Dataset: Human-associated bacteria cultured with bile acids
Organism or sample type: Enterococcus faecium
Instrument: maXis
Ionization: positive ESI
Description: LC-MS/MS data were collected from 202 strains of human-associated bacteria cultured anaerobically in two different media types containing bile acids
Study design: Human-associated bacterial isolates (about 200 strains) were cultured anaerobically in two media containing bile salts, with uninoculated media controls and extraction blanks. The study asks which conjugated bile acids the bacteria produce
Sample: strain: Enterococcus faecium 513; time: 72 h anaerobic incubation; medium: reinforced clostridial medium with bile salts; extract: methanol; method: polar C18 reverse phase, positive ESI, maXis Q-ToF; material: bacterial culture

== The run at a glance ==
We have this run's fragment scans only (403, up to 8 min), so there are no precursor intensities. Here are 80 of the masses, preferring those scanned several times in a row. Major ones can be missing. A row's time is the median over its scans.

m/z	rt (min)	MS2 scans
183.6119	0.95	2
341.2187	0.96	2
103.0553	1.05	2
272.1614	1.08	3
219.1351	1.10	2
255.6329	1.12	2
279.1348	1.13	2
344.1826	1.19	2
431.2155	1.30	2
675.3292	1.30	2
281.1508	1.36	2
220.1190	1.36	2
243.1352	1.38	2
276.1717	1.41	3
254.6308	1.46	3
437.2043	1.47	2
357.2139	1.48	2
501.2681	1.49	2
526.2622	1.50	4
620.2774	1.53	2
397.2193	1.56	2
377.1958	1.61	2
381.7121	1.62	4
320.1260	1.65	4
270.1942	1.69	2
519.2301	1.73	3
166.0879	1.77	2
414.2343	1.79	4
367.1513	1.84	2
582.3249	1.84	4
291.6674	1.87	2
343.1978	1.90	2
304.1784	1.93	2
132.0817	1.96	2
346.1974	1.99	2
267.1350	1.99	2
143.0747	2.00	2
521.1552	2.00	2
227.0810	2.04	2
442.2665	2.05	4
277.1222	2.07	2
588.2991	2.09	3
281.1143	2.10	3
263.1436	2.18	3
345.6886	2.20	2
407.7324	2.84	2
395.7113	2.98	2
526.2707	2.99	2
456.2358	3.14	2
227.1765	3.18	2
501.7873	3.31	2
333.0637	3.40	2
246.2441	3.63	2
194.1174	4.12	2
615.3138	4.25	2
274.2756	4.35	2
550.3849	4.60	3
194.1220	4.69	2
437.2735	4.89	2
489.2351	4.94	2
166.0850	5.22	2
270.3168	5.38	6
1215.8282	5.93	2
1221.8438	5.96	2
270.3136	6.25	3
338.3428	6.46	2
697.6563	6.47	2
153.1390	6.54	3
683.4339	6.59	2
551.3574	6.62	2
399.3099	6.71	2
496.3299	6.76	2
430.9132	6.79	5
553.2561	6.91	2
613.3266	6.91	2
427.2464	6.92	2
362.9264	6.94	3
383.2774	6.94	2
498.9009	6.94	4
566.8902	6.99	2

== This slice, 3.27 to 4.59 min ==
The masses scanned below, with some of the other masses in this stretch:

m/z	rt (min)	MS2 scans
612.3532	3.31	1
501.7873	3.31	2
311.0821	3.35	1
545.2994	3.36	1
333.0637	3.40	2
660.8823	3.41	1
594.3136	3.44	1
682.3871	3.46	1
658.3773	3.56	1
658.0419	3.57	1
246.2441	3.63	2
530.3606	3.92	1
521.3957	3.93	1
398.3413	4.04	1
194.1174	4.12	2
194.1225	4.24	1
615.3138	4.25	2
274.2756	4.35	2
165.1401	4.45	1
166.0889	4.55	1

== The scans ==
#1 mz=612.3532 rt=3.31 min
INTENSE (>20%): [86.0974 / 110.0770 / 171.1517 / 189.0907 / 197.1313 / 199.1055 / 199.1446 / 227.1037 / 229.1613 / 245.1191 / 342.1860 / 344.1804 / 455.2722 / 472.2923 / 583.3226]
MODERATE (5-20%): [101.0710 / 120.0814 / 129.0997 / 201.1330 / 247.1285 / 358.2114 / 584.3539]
By mass alone: 120.0814 C8H10N+, 101.0710 C4H9N2O+, 86.0974 C5H12N+. Often a marker: 120.0814 (phenylalanine immonium), 86.0974 (leucine or isoleucine immonium); isomers are possible.

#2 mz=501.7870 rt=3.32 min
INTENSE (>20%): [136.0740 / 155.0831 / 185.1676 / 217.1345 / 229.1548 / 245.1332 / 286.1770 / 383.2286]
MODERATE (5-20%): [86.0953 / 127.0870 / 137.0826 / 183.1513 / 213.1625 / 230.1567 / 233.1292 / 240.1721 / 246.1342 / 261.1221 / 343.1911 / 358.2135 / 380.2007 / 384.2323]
By mass alone: 127.0870 C6H11N2O+.

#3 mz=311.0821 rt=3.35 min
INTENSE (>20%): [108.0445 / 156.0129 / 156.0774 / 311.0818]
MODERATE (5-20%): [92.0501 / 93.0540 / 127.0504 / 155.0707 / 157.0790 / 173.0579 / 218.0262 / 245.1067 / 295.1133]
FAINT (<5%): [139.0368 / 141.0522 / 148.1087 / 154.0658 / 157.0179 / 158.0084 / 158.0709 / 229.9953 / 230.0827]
Likely Sulfadimethoxine, COc1cc(NS(=O)(=O)c2ccc(N)cc2)nc(OC)n1 (C12H14N4O4S, [M+H]+). (p = 0.77). Class: Benzene and substituted derivatives.
Peak assignments: 311.0818 C12H15N4O4S+ precursor | 218.0262 C11H8NO2S+ loss of CH7N3O2 | 156.0774 C6H10N3O2+ (*Nc1cc(OC)nc(OC)n1) | 155.0707 C8H11O3+ | 127.0504 C5H7N2O2+ | 108.0445 C6H6NO+ | 92.0501 C6H6N+ (*c1ccc(N)cc1)
Structure candidates for C12H14N4O4S [M+H]+, most likely first: Sulfadimethoxine, COc1cc(NS(=O)(=O)c2ccc(N)cc2)nc(OC)n1 (0.77) | sulphamoprine, COc1cc(OC)nc(NS(=O)(=O)c2ccc(N)cc2)n1 (0.09) | Sulfadoxine, COc1ncnc(NS(=O)(=O)c2ccc(N)cc2)c1OC (0.05) | other (0.09)

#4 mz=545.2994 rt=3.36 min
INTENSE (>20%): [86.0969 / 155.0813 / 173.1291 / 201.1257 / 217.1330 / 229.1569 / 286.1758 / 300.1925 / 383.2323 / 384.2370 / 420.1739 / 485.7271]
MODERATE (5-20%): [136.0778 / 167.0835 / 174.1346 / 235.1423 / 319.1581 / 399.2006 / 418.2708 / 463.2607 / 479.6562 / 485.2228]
By mass alone: 86.0969 C5H12N+. Often a marker: 86.0969 (leucine or isoleucine immonium); isomers are possible.

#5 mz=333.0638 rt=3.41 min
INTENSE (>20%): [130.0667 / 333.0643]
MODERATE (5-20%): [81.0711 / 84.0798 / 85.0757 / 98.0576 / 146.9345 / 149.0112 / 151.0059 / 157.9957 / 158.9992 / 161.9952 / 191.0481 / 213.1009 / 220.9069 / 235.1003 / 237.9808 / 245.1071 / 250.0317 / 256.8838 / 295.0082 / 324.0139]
Appears at about the same time as scan 3, and the two masses fit one molecule, C12H14N4O4S, as [M+H]+ there and [M+Na]+ here. That would make the ion C12H14N4NaO4S+.

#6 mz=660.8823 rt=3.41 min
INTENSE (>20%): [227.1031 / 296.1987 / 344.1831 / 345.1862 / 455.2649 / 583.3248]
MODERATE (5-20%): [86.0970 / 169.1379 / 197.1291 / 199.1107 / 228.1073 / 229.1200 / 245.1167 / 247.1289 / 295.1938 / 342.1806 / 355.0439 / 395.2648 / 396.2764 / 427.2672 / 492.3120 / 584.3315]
By mass alone: 86.0970 C5H12N+.

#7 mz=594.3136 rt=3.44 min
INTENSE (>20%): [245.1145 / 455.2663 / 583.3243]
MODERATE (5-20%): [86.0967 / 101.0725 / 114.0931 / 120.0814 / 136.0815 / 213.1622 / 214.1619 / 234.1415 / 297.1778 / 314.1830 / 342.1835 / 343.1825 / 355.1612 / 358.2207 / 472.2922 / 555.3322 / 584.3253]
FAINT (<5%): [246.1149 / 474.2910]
By mass alone: 120.0814 C8H10N+, 86.0967 C5H12N+.

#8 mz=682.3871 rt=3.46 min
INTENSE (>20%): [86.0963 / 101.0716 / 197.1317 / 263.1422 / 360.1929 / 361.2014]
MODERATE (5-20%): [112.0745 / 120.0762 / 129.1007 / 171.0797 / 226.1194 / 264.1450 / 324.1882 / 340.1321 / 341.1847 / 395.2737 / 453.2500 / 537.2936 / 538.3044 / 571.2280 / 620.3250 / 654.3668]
By mass alone: 101.0716 C4H9N2O+, 86.0963 C5H12N+. Often a marker: 86.0963 (leucine or isoleucine immonium); isomers are possible.

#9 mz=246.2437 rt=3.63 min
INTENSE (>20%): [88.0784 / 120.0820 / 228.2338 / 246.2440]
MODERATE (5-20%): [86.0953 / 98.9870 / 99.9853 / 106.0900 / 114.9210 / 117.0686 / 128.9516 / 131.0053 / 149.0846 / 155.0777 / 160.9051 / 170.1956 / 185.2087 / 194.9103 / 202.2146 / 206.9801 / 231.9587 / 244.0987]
Ion formula probably C14H32NO2+.

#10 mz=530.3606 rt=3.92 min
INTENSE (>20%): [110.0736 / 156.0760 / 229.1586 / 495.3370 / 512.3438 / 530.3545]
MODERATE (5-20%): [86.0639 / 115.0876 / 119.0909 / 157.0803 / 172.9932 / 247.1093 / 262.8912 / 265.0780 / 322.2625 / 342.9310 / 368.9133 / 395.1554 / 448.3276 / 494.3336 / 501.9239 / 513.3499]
[M+H]+ of C30H47N3O5; a weak lead is His-CDCA, CC(CCC(=O)NC(Cc1cnc[nH]1)C(=O)O)C1CCC2C3C(O)CC4CC(O)CCC4(C)C3CCC12C or something close to it.

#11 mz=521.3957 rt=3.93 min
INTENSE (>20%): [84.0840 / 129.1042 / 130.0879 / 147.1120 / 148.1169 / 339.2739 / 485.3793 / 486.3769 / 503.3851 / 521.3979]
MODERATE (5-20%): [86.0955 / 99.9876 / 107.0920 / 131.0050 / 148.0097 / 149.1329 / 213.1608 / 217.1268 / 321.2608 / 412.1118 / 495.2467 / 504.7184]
[M+H]+ of C30H52N2O5; a weak lead is Lys-DCA, CC(CCC(=O)NC(CCCCN)C(=O)O)C1CCC2C3CCC4CC(O)CCC4(C)C3CC(O)C12C or something close to it.

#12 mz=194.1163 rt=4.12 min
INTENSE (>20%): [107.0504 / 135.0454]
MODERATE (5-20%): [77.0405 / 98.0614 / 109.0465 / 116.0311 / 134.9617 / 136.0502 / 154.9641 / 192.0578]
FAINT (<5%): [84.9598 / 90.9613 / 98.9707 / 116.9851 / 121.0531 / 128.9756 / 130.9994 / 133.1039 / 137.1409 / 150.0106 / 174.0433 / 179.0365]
Composition C11H16NO2+; not identified further. This scan alone may not settle the call.

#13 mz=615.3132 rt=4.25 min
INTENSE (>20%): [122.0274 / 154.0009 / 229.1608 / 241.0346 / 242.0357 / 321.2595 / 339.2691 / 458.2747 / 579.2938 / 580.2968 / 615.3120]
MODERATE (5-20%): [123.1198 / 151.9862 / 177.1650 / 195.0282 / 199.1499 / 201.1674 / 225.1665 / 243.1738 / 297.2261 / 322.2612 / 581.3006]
Ion C30H51N2O7S2+, likely [M+H]+ of C30H50N2O7S2; structure open. (p = 0.85). Class: Steroids and steroid derivatives. This scan alone may not settle the call.
Peak assignments: 615.3120 C30H51N2O7S2+ precursor | 579.2938 C30H47N2O5S2+ loss of 2 H2O | 339.2691 C24H35O+ | 322.2612 C19H34N2O2+• | 297.2261 C18H33OS+ | 243.1738 C17H23O+ | 229.1608 C13H25OS+ | 225.1665 C14H25S+ | 201.1674 C12H25S+ | 195.0282 C9H7O5+ | 122.0274 C3H8NO2S+
Structure candidates for C30H50N2O7S2 [M+H]+, most likely first: CC(CCC(=O)NC(CSSCC(N)C(=O)O)C(=O)O)C1CCC2C3CCC4CC(O)CCC4(C)C3CC(O)C12C (in silico) (0.19) | other (0.81)

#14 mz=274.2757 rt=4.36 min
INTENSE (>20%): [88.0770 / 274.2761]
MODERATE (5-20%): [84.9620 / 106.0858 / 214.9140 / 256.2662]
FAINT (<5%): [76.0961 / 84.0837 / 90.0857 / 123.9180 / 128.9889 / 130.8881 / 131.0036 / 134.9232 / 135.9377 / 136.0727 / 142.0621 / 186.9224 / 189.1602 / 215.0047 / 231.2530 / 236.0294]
Unknown.

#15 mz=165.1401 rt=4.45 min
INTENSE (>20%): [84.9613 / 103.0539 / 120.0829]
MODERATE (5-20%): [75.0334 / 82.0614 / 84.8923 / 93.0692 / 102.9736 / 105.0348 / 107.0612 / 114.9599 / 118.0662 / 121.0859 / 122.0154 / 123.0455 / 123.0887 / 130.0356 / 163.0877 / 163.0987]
Losses from the precursor: C2H7N to 120.0829.

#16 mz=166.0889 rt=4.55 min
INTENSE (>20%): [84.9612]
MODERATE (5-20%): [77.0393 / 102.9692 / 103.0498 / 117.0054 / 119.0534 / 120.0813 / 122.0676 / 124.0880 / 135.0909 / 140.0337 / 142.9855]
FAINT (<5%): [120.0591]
By mass alone: 77.0393 C6H5+.

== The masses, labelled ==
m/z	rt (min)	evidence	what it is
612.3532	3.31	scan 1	no label
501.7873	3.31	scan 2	no label
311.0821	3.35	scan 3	likely Sulfadimethoxine, C12H14N4O4S [M+H]+, often an added standard
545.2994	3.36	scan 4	no label
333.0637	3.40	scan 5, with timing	probably [M+Na]+ of the molecule that gives 311.0821 (likely Sulfadimethoxine), often an added standard
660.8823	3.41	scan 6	no label
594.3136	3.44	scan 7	no label
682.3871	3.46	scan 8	no label
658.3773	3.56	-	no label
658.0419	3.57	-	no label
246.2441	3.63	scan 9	tentatively C14H32NO2+
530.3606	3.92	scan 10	tentatively His-CDCA or an isomer, C30H47N3O5 [M+H]+
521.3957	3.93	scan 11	tentatively Lys-DCA or an isomer, C30H52N2O5 [M+H]+
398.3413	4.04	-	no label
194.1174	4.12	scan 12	probably C11H16NO2+
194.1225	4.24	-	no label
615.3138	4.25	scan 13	probably C30H50N2O7S2 [M+H]+
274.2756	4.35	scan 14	no label
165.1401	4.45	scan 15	no label
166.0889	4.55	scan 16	no label

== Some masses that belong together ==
- At 3.35 min, 2 masses probably come from one molecule, likely Sulfadimethoxine (C12H14N4O4S), often an added standard: 311.0821 [M+H]+ and 333.0637 [M+Na]+.